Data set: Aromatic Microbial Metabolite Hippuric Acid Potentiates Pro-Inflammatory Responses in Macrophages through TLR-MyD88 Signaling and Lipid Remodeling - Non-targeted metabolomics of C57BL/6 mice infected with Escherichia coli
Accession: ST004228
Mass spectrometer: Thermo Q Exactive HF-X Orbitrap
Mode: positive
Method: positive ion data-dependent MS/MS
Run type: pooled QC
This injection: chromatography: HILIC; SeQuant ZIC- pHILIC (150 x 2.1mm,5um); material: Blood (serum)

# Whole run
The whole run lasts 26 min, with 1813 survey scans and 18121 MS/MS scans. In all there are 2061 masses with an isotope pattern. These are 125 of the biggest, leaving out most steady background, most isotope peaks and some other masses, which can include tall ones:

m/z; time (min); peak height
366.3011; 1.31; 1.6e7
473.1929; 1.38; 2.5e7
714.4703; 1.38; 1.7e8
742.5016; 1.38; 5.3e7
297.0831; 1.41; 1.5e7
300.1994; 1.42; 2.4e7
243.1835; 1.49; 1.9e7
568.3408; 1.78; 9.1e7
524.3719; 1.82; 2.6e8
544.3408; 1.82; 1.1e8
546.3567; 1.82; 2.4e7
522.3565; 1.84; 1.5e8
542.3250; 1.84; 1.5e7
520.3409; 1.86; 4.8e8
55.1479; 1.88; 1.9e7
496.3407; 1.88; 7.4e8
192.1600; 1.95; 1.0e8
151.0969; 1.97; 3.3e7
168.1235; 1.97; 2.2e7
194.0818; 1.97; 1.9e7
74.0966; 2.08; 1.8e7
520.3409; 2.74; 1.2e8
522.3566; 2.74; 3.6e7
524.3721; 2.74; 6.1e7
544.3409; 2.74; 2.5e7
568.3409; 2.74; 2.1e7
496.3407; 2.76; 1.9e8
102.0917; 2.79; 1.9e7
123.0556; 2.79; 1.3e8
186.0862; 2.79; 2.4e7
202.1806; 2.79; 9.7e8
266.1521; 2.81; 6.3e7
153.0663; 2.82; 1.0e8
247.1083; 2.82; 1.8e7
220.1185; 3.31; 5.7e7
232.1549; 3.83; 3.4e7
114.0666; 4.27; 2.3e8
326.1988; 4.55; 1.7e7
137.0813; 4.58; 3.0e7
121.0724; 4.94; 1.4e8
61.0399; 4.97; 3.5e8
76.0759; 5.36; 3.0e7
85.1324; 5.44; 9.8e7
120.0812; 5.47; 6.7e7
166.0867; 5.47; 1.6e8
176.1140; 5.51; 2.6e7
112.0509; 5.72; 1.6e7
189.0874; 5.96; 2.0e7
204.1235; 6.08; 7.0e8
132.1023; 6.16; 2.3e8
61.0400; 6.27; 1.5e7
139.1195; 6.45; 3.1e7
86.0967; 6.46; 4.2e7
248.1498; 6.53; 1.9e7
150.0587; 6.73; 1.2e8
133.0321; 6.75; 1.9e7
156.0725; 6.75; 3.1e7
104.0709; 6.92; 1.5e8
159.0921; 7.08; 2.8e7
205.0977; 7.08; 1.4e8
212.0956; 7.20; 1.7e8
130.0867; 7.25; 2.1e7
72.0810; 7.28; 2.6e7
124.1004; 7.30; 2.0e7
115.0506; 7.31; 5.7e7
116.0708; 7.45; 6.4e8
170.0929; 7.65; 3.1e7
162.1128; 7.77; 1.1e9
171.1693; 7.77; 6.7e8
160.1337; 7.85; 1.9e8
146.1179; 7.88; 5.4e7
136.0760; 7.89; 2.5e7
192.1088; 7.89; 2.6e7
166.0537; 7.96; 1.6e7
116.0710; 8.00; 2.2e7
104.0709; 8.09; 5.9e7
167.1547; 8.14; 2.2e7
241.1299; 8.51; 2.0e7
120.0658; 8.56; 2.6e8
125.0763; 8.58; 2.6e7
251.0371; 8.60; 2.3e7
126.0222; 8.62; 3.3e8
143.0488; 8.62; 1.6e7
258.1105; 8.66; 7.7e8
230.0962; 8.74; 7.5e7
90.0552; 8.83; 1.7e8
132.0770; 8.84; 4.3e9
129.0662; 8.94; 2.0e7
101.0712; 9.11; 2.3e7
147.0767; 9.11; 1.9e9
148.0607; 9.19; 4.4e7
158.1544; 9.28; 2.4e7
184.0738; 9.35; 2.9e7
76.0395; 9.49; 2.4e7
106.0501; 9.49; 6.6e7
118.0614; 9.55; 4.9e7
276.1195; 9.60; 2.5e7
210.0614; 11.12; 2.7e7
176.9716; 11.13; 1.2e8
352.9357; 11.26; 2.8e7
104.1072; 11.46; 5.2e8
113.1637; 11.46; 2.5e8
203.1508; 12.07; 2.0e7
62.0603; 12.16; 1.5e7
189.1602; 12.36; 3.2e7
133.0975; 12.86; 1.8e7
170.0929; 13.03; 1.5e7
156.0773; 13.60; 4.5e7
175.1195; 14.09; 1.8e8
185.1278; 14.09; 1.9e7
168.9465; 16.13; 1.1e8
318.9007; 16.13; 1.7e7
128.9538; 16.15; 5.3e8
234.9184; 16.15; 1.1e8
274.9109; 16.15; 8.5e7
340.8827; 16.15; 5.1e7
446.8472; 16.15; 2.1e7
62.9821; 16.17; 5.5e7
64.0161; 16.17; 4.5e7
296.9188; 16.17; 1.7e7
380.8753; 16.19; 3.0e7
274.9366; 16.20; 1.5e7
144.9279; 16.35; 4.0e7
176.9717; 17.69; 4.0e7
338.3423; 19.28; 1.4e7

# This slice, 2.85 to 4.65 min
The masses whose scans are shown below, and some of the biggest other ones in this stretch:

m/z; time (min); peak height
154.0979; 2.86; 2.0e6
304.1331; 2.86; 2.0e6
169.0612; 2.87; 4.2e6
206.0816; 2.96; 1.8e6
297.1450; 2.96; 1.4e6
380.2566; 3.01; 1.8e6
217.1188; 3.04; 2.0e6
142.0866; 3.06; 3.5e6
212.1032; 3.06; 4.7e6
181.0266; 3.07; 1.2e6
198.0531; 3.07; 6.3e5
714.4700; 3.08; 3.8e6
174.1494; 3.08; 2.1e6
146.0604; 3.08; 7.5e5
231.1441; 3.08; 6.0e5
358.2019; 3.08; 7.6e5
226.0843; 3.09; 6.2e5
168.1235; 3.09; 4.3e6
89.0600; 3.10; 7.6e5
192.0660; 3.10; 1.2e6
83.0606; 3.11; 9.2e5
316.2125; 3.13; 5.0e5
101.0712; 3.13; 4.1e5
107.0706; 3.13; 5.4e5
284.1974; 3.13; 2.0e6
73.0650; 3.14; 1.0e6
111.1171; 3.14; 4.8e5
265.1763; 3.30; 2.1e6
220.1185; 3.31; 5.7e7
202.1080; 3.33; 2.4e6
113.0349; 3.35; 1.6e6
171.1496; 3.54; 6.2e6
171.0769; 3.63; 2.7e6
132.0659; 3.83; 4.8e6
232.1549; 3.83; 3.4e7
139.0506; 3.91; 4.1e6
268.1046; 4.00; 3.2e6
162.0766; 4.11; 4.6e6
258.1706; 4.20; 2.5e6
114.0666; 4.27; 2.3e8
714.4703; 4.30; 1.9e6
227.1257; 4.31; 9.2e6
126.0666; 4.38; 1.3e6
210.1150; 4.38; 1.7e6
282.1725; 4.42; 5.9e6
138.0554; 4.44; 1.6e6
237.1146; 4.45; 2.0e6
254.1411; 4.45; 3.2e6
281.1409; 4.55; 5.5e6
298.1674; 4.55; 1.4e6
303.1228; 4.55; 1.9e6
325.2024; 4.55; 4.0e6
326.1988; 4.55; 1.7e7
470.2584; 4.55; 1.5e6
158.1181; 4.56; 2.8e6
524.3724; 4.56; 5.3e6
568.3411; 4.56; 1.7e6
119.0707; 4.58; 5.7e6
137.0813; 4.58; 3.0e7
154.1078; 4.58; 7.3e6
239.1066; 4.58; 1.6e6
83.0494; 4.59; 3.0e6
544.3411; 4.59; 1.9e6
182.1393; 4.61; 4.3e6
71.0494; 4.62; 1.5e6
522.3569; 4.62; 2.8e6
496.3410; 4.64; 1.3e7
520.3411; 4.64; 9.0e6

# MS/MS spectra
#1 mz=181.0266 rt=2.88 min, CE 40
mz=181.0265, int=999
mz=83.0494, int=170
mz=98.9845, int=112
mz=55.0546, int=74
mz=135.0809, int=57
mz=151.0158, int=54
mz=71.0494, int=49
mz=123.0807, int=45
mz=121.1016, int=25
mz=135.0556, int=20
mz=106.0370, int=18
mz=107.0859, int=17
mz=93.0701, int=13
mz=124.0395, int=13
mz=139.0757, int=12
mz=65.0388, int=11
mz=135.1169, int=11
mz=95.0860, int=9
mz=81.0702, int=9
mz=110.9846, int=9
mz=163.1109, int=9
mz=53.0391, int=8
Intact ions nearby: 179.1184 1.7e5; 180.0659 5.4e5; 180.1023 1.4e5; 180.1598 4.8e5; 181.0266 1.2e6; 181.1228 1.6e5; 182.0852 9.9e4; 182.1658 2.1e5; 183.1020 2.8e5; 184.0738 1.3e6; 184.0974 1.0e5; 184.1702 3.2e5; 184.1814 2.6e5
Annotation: Ion formula probably C5H10O5P+. Another ion of the same compound would help confirm this.
Assigned peaks: 53.0391 C4H5+ | 55.0546 C4H7+ | 65.0388 C5H5+ | 71.0494 C4H7O+ | 83.0494 C5H7O+ (loss of H3PO4) | 98.9845 H4O4P+ (loss of C5H6O) | 110.9846 CH4O4P+ (loss of C4H6O) | 151.0158 C4H8O4P+ (loss of CH2O) | 181.0265 C5H10O5P+ (precursor)

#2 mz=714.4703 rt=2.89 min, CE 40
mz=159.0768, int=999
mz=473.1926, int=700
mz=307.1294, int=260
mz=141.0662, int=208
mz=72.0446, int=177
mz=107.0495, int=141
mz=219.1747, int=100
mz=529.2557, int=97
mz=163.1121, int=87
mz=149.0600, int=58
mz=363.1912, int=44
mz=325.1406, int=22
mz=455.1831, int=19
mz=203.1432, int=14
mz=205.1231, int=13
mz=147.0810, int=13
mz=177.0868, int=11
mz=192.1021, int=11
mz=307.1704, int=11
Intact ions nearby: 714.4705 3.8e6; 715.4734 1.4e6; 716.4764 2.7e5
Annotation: [M+NH4]+ of C40H60N2O8, probably Antioxidant 697, CC(C)(C)c1cc(CCC(=O)OCCNC(=O)C(=O)NCCOC(=O)CCc2cc(C(C)(C)C)c(O)c(C(C)(C)C)c2)cc(C(C)(C)C)c1O. Class: Carboxylic acids and derivatives.
Assigned peaks: 72.0446 C3H6NO+ | 107.0495 C7H7O+ hydroxybenzyl | 141.0662 C6H9N2O2+ | 149.0600 C9H9O2+ | 159.0768 C6H11N2O3+ | 163.1121 C11H15O+ | 219.1747 C15H23O+ (piece *Cc1cc(C(C)(C)C)c(O)c(C(C)(C)C)c1) | 307.1294 C15H19N2O5+ | 363.1912 C19H27N2O5+ | 473.1926 C24H29N2O8+ | 529.2557 C28H37N2O8+
Ranked candidates for C40H60N2O8 [M+NH4]+: Antioxidant 697, CC(C)(C)c1cc(CCC(=O)OCCNC(=O)C(=O)NCCOC(=O)CCc2cc(C(C)(C)C)c(O)c(C(C)(C)C)c2)cc(C(C)(C)C)c1O: 87% | something else: 13%

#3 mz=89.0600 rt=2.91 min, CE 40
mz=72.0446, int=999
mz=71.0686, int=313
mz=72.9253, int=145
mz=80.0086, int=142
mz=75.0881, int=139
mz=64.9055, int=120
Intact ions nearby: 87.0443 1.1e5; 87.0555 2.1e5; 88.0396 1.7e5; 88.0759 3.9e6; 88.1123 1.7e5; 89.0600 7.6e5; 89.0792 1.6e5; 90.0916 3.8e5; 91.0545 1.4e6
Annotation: Ion formula probably C4H9O2+. May be an in-source fragment. Some main peaks are unassigned, so the spectrum may be mixed.

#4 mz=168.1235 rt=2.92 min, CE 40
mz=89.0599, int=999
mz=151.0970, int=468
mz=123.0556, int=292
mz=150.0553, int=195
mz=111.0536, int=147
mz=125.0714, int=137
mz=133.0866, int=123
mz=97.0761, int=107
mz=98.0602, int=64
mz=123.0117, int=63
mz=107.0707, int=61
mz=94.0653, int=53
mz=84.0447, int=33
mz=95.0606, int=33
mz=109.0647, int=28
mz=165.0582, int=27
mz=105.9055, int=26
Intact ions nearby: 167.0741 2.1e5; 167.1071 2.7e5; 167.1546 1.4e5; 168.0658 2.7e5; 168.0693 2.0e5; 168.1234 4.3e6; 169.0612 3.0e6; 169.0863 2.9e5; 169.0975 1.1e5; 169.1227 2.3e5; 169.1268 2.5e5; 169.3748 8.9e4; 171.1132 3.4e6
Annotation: [M+NH4]+ of C6H14O4; best candidate, uncertain: Triethylene glycol, OCCOCCOCCO. Class: Organooxygen compounds. A better scan would help confirm this.
Assigned peaks: 89.0599 C4H9O2+ | 107.0707 C4H11O3+ (loss of C2H7NO) | 133.0866 C6H13O3+ (loss of H2O + NH3) | 151.0970 C6H15O4+ (loss of NH3)
Ranked candidates for C6H14O4 [M+NH4]+: Triethylene glycol, OCCOCCOCCO: 55% | something else: 45%

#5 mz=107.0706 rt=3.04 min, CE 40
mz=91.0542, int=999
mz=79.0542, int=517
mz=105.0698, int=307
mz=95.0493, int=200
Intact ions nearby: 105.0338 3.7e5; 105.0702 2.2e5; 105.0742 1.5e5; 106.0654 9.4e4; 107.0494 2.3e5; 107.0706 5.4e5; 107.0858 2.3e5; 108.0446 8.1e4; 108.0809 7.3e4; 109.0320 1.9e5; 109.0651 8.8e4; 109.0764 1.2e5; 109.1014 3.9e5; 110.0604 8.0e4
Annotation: Likely formula C4H10O3 ([M+H]+, ion C4H11O3+).

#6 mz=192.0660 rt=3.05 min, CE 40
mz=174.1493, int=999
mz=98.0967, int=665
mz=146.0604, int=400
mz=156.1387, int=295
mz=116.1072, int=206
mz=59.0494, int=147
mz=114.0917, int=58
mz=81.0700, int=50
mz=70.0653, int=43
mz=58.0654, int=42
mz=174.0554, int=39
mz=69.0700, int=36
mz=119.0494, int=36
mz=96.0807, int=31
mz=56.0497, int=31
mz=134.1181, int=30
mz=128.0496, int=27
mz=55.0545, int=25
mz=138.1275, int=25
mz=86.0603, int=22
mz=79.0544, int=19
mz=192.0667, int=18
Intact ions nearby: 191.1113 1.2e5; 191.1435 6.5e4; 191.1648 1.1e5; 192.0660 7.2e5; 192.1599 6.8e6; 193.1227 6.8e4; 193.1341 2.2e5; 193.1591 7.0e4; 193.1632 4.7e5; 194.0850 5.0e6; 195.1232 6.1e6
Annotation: Ion formula probably C10H10NO3+. Some main peaks are unassigned, so the spectrum may be mixed. The spectrum may be mixed.

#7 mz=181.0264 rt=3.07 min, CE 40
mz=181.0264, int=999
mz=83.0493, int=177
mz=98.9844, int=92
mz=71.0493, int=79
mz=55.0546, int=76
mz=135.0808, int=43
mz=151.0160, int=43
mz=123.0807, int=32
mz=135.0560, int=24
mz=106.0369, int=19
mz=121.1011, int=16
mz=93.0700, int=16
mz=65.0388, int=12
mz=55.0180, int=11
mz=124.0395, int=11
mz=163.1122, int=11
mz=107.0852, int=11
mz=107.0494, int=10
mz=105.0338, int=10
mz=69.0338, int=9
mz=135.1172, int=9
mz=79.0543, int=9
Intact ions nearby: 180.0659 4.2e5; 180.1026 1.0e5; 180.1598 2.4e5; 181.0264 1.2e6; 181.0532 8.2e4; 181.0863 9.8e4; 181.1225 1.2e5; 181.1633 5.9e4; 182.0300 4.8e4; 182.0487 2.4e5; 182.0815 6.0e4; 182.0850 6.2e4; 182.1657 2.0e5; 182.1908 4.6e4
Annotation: Composition C5H10O5P+; not identified further.
Assigned peaks: 55.0180 C3H3O+ | 55.0546 C4H7+ | 65.0388 C5H5+ | 69.0338 C4H5O+ | 71.0493 C4H7O+ | 83.0493 C5H7O+ (loss of H3PO4) | 98.9844 H4O4P+ (loss of C5H6O) | 151.0160 C4H8O4P+ (loss of CH2O) | 181.0264 C5H10O5P+ (precursor)
Ranked candidates for C5H9O5P [M+H]+: O=P12OCC(CO)(CO1)CO2: 30% | O=P1(O)OCC2(COC2)CO1 (in silico): 6% | something else: 64%

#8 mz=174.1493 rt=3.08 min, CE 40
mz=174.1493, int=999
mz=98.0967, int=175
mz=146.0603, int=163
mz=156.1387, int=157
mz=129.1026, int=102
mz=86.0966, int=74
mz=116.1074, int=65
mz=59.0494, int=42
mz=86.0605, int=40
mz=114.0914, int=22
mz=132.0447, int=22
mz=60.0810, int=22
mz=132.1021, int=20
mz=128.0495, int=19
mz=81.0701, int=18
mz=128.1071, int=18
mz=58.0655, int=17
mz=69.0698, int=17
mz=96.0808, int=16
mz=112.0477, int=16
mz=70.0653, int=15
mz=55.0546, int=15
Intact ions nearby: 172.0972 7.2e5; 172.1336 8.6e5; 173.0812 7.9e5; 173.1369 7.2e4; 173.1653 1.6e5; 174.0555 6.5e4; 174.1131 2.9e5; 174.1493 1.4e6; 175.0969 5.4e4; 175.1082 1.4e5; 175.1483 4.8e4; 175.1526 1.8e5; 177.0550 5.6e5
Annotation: Composition C9H20NO2+; not identified further.
Assigned peaks: 55.0546 C4H7+ | 58.0655 C3H8N+ | 59.0494 C3H7O+ | 60.0810 C3H10N+ | 69.0698 C5H9+ | 70.0653 C4H8N+ | 81.0701 C6H9+ | 86.0605 C4H8NO+ (loss of C5H12O) | 86.0966 C5H12N+ (loss of C4H8O2) | 96.0808 C6H10N+ | 98.0967 C6H12N+ (loss of C3H8O2) | 114.0914 C6H12NO+ (loss of C3H8O) | 116.1074 C6H14NO+ (loss of C3H6O) | 128.1071 C7H14NO+ (loss of C2H6O) | 132.1021 C6H14NO2+ (loss of C3H6) | 156.1387 C9H18NO+ (loss of H2O) | 174.1493 C9H20NO2+ (precursor)

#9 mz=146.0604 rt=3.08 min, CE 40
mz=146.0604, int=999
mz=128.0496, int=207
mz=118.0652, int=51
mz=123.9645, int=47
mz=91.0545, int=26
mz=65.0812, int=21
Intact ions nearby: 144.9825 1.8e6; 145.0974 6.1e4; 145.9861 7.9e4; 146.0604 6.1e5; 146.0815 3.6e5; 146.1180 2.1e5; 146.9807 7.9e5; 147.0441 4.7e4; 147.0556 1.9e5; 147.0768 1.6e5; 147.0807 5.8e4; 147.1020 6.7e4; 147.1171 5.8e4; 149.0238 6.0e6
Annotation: Composition C9H8NO+; not identified further.
Assigned peaks: 91.0545 C7H7+ (loss of C2HNO) | 118.0652 C8H8N+ (loss of CO) | 128.0496 C9H6N+ (loss of H2O) | 146.0604 C9H8NO+ (precursor)

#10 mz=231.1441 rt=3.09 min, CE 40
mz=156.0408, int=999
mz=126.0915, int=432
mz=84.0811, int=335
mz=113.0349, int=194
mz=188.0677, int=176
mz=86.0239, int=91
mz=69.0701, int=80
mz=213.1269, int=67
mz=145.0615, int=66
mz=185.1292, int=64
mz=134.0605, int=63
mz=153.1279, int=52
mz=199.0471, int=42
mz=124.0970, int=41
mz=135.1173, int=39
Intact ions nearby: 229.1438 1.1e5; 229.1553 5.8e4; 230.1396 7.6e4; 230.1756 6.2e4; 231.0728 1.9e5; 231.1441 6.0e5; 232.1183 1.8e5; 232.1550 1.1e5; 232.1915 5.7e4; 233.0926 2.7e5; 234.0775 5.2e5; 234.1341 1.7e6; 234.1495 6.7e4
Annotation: Small ions: 145.0615 C5H9N2O3+, 126.0915 C7H12NO+, 113.0349 C4H5N2O2+, 86.0239 C3H4NO2+, 84.0811 C5H10N+. Often a marker: 84.0811 (lysine or pipecolate immonium); isomers are possible. No confident formula. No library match.

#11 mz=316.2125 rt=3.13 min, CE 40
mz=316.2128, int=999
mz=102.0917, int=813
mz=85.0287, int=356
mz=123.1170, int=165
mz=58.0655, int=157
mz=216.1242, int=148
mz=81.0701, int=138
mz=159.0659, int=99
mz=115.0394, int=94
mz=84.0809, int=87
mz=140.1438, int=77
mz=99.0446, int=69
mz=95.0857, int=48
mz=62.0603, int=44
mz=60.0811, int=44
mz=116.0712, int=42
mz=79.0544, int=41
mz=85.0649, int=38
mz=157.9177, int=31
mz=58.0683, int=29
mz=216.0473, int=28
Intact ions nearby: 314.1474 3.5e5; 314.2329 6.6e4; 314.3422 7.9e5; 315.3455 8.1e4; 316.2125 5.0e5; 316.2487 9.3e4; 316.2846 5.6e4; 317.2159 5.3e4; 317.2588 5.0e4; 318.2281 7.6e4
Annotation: Fragments are those of a acylcarnitine. Mass fits CAR 9:1;O, C16H29NO5, as [M+H]+.
Assigned peaks: 58.0655 C3H8N+ | 60.0811 C3H10N+ | 62.0603 C2H8NO+ | 79.0544 C6H7+ | 81.0701 C6H9+ | 84.0809 C5H10N+ | 85.0287 C4H5O2+ | 85.0649 C5H9O+ | 95.0857 C7H11+ | 99.0446 C5H7O2+ | 102.0917 C5H12NO+ | 115.0394 C5H7O3+ | 116.0712 C5H10NO2+ | 123.1170 C9H15+ | 140.1438 C9H18N+ | 159.0659 C7H11O4+ | 216.1242 C10H18NO4+ | 316.2128 C16H30NO5+ (precursor)

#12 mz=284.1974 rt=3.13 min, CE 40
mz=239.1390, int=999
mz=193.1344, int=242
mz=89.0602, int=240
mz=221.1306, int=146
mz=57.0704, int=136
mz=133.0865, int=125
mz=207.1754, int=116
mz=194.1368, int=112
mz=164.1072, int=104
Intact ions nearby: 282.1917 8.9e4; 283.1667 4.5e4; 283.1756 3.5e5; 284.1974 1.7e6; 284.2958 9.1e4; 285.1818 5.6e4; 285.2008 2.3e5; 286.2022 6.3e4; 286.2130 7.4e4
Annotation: Ion formula probably C14H26N3O3+.
Assigned peaks: 57.0704 C4H9+ | 164.1072 C10H14NO+ | 193.1344 C11H17N2O+ (loss of C3H9NO2) | 239.1390 C12H19N2O3+ (loss of C2H7N)

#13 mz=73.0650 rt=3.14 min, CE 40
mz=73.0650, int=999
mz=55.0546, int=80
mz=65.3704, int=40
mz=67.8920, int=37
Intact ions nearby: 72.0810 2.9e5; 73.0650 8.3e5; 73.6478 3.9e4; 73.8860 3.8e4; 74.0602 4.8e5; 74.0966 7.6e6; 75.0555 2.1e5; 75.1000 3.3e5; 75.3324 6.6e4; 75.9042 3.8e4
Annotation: Composition C4H9O+; not identified further. Another ion of the same compound would help confirm this.
Assigned peaks: 55.0546 C4H7+ (loss of H2O) | 73.0650 C4H9O+ (precursor)

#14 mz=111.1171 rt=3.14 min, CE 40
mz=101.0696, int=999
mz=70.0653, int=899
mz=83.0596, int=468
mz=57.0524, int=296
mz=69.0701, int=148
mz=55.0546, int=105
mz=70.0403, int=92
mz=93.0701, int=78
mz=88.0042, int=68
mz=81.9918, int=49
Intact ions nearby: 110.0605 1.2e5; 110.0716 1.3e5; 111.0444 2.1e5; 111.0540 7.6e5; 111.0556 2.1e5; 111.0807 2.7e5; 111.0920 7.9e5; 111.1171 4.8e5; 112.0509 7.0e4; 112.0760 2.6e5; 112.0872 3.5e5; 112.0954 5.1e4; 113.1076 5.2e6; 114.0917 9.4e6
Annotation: Small ions: 69.0701 C5H9+, 55.0546 C4H7+. No confident formula. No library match. The spectrum may be mixed.

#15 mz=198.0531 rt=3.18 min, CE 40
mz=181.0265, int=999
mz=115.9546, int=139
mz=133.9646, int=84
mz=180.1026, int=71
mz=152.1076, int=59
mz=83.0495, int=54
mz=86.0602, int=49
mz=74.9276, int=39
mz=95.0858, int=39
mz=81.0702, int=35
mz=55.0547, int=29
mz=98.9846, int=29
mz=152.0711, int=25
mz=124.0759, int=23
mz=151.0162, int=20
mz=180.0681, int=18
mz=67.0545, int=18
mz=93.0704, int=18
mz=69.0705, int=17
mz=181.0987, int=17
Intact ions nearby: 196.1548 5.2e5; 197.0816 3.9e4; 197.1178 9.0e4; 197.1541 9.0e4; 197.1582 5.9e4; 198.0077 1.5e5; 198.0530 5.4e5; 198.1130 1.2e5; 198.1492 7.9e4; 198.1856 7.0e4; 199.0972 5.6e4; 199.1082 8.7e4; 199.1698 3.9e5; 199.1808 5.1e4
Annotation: Composition C5H13NO5P+; not identified further.
Assigned peaks: 83.0495 C5H7O+ | 181.0265 C5H10O5P+ (loss of NH3)
Ranked candidates for C5H9O5P [M+NH4]+: O=P12OCC(CO)(CO1)CO2: 22% | something else: 78%

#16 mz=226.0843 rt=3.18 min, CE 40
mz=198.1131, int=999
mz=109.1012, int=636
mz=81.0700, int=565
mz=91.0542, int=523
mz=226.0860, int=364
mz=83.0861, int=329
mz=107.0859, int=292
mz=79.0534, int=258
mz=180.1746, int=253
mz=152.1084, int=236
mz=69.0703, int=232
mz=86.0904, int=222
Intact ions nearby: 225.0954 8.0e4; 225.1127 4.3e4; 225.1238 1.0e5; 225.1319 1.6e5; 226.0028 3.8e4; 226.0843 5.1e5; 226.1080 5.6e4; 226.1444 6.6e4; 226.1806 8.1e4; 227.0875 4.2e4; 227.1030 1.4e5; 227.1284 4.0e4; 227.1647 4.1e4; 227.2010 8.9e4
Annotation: Small ions: 107.0859 C8H11+, 91.0542 C7H7+, 83.0861 C6H11+, 81.0700 C6H9+, 69.0703 C5H9+. Often a marker: 91.0542 (benzyl or tropylium); isomers are possible. No confident formula. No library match.

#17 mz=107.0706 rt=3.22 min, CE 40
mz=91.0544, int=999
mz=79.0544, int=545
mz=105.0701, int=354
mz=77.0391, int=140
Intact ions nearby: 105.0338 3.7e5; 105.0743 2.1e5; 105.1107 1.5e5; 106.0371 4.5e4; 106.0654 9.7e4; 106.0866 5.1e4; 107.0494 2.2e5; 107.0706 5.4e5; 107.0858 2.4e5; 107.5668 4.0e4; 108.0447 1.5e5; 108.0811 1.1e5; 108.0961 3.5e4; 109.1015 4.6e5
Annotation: Likely formula C4H10O3 ([M+H]+, ion C4H11O3+).

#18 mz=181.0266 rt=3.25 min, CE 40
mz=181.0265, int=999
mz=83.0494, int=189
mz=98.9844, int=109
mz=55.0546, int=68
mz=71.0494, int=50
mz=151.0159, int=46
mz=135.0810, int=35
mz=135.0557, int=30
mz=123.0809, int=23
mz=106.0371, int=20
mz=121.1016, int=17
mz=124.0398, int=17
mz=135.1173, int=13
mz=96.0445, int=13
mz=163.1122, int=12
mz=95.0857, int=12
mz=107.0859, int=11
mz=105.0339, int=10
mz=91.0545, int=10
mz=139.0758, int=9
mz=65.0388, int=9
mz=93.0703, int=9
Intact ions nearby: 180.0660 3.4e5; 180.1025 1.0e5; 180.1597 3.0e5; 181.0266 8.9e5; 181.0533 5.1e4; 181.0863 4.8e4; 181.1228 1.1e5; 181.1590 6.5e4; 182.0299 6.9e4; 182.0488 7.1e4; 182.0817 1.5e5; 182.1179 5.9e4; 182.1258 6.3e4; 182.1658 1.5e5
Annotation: Composition C5H10O5P+; not identified further. Another ion of the same compound would help confirm this.
Assigned peaks: 55.0546 C4H7+ | 65.0388 C5H5+ | 71.0494 C4H7O+ | 83.0494 C5H7O+ (loss of H3PO4) | 98.9844 H4O4P+ (loss of C5H6O) | 151.0159 C4H8O4P+ (loss of CH2O) | 181.0265 C5H10O5P+ (precursor)

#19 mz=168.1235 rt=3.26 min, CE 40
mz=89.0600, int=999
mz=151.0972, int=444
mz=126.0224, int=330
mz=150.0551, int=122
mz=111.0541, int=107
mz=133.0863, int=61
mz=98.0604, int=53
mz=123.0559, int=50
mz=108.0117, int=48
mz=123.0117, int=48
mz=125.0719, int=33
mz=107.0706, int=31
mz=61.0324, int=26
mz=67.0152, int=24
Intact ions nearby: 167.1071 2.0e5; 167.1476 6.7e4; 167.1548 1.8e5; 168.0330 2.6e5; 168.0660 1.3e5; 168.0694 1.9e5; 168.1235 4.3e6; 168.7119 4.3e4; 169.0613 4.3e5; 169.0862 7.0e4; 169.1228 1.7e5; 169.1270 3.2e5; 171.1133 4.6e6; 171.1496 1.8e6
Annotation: [M+NH4]+ of C6H14O4; best candidate, uncertain: Triethylene glycol, OCCOCCOCCO. Class: Organooxygen compounds. A better scan would help confirm this.
Assigned peaks: 89.0600 C4H9O2+ | 133.0863 C6H13O3+ (loss of H2O + NH3) | 151.0972 C6H15O4+ (loss of NH3)
Ranked candidates for C6H14O4 [M+NH4]+: Triethylene glycol, OCCOCCOCCO: 55% | something else: 45%

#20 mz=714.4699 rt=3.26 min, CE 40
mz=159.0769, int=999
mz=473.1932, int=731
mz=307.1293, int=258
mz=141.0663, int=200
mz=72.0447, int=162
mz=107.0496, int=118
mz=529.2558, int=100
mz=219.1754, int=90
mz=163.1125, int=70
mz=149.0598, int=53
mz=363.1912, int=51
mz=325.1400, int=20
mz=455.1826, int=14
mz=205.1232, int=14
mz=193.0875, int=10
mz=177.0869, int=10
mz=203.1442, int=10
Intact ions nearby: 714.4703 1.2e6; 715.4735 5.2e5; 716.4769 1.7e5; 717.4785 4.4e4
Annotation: [M+NH4]+ of C40H60N2O8, probably Antioxidant 697, CC(C)(C)c1cc(CCC(=O)OCCNC(=O)C(=O)NCCOC(=O)CCc2cc(C(C)(C)C)c(O)c(C(C)(C)C)c2)cc(C(C)(C)C)c1O. Class: Carboxylic acids and derivatives.
Assigned peaks: 72.0447 C3H6NO+ | 107.0496 C7H7O+ hydroxybenzyl | 141.0663 C6H9N2O2+ | 149.0598 C9H9O2+ | 159.0769 C6H11N2O3+ | 163.1125 C11H15O+ | 219.1754 C15H23O+ (piece *Cc1cc(C(C)(C)C)c(O)c(C(C)(C)C)c1) | 307.1293 C15H19N2O5+ | 363.1912 C19H27N2O5+ | 473.1932 C24H29N2O8+ | 529.2558 C28H37N2O8+
Ranked candidates for C40H60N2O8 [M+NH4]+: Antioxidant 697, CC(C)(C)c1cc(CCC(=O)OCCNC(=O)C(=O)NCCOC(=O)CCc2cc(C(C)(C)C)c(O)c(C(C)(C)C)c2)cc(C(C)(C)C)c1O: 87% | something else: 13%

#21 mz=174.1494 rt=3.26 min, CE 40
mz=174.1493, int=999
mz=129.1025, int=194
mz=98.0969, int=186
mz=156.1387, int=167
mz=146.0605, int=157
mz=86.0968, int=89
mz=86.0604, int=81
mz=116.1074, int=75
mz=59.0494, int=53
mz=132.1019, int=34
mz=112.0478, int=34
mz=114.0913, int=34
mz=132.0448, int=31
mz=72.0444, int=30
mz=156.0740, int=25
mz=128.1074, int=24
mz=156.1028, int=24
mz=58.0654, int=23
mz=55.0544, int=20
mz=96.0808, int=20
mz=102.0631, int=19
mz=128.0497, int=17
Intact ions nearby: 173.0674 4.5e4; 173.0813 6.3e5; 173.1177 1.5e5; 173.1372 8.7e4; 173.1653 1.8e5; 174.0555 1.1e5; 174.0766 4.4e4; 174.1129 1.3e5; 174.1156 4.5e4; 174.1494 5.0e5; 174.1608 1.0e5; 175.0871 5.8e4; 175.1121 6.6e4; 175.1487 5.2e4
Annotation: Likely formula C9H19NO2 ([M+H]+, ion C9H20NO2+).
Assigned peaks: 55.0544 C4H7+ | 58.0654 C3H8N+ | 59.0494 C3H7O+ | 72.0444 C3H6NO+ | 86.0604 C4H8NO+ (loss of C5H12O) | 86.0968 C5H12N+ (loss of C4H8O2) | 96.0808 C6H10N+ | 98.0969 C6H12N+ (loss of C3H8O2) | 114.0913 C6H12NO+ (loss of C3H8O) | 116.1074 C6H14NO+ (loss of C3H6O) | 128.1074 C7H14NO+ (loss of C2H6O) | 132.1019 C6H14NO2+ (loss of C3H6) | 156.1387 C9H18NO+ (loss of H2O) | 174.1493 C9H20NO2+ (precursor)
Ranked candidates for C9H21NO3 [M+H-H2O]+: Triisopropanolamine, CC(O)CN(CC(C)O)CC(C)O: 19% | something else: 81%

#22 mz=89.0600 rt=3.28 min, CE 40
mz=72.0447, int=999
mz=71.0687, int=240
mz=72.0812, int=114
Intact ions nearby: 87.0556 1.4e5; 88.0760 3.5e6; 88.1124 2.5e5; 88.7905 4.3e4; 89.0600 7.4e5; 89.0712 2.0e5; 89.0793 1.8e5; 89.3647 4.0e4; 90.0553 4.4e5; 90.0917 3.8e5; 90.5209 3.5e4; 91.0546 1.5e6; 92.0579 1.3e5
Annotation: Ion formula probably C4H9O2+. May be an in-source fragment.

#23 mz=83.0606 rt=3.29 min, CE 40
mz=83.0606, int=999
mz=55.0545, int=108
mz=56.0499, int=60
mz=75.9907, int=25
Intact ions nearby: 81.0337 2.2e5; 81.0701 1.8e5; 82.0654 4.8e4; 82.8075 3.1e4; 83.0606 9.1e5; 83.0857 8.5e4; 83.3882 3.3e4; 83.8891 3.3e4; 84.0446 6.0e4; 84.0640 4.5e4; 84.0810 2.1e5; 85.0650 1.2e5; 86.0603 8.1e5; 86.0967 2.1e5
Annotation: Composition C4H7N2+; not identified further. A better scan would help confirm this.

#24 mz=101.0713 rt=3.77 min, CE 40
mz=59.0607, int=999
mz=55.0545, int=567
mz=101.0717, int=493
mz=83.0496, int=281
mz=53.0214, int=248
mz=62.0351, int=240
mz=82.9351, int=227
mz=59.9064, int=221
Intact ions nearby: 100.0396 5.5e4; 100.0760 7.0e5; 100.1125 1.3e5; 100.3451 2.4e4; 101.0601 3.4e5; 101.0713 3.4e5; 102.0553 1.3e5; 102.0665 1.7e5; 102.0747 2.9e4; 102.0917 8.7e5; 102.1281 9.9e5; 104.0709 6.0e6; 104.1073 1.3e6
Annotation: Mass differences fit C2H2O to 59.0607. Small ions: 59.0607 C2H7N2+, 55.0545 C4H7+. Tentative formulas, best first: C4H9N2O+, score 0.19. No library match. The spectrum may be mixed.

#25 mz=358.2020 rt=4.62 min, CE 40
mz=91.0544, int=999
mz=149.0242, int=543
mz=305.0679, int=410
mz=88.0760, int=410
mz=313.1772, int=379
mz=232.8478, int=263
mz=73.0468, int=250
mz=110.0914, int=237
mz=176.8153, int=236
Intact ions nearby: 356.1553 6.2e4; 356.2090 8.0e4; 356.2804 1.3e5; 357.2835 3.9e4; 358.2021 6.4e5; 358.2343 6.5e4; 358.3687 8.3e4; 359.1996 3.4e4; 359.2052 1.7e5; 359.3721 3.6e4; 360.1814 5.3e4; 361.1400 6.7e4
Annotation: Ion formula probably C21H28NO4+.
Assigned peaks: 88.0760 C4H10NO+ | 91.0544 C7H7+ | 149.0242 C8H5O3+

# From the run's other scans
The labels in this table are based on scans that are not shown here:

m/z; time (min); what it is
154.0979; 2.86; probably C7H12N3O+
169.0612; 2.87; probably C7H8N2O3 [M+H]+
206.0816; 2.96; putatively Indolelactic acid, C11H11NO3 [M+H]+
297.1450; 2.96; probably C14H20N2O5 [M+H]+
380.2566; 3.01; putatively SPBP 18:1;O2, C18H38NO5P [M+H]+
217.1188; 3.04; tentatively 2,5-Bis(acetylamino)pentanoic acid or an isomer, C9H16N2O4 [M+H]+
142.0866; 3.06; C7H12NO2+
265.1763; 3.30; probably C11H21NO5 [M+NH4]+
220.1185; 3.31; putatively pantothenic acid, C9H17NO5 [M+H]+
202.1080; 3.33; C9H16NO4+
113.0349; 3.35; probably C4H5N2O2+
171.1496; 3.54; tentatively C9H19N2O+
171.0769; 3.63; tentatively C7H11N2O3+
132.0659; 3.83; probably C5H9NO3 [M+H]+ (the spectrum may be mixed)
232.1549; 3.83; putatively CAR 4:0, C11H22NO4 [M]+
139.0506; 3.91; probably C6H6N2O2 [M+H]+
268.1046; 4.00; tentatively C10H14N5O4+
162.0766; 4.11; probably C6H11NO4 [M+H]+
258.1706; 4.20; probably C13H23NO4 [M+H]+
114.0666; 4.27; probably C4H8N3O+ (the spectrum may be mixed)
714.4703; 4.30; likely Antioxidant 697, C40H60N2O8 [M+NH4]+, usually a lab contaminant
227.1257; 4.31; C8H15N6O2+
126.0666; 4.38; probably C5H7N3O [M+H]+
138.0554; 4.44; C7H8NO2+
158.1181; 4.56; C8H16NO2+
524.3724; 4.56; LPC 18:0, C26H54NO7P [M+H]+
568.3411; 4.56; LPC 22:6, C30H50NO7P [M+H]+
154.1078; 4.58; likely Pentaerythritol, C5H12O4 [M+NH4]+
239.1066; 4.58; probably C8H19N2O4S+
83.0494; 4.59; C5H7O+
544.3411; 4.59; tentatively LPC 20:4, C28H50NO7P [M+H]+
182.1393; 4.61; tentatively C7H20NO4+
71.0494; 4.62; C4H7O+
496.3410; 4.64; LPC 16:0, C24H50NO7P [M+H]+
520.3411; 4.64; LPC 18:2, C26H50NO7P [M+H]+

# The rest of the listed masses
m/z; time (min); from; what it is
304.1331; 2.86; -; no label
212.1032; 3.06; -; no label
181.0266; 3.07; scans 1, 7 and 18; tentatively C5H10O5P+
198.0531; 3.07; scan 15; C5H13NO5P+
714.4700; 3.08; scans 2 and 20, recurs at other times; likely Antioxidant 697, C40H60N2O8 [M+NH4]+, usually a lab contaminant (perhaps background, or a peak's tail)
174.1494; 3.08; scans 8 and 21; probably C9H19NO2 [M+H]+
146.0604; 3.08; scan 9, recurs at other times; C9H8NO+ (perhaps background, or a peak's tail)
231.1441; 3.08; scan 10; no label
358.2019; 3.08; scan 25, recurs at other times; tentatively C21H28NO4+ (perhaps background, or a peak's tail)
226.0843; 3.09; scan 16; no label
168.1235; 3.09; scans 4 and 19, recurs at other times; tentatively Triethylene glycol, C6H14O4 [M+NH4]+, usually a lab contaminant (perhaps background, or a peak's tail)
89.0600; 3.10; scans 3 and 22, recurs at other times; tentatively C4H9O2+ (the spectrum may be mixed) (perhaps background, or a peak's tail)
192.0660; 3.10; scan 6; tentatively C10H10NO3+ (the spectrum may be mixed)
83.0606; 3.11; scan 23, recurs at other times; probably C4H7N2+ (perhaps background, or a peak's tail)
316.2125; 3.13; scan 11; CAR 9:1;O, C16H29NO5 [M+H]+
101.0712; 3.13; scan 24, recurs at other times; no label (perhaps background, or a peak's tail)
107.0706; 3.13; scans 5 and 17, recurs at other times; probably C4H10O3 [M+H]+ (perhaps background, or a peak's tail)
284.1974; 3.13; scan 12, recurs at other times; tentatively C14H26N3O3+ (perhaps background, or a peak's tail)
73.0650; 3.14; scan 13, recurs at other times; probably C4H9O+ (perhaps background, or a peak's tail)
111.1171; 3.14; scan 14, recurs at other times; no label (perhaps background, or a peak's tail)
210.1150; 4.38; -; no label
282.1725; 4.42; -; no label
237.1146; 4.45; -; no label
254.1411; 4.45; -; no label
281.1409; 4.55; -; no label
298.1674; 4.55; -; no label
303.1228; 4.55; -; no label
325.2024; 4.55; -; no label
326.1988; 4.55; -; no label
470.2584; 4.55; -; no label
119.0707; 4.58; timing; probably [M+H-H2O]+ of the molecule that gives 154.1078 (likely Pentaerythritol)
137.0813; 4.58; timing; probably [M+H]+ of the molecule that gives 154.1078 (likely Pentaerythritol)
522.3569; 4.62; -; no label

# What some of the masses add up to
- At 4.58 min, 3 masses probably come from one molecule, likely Pentaerythritol (C5H12O4): 154.1078 [M+NH4]+, 137.0813 [M+H]+ and 119.0707 [M+H-H2O]+.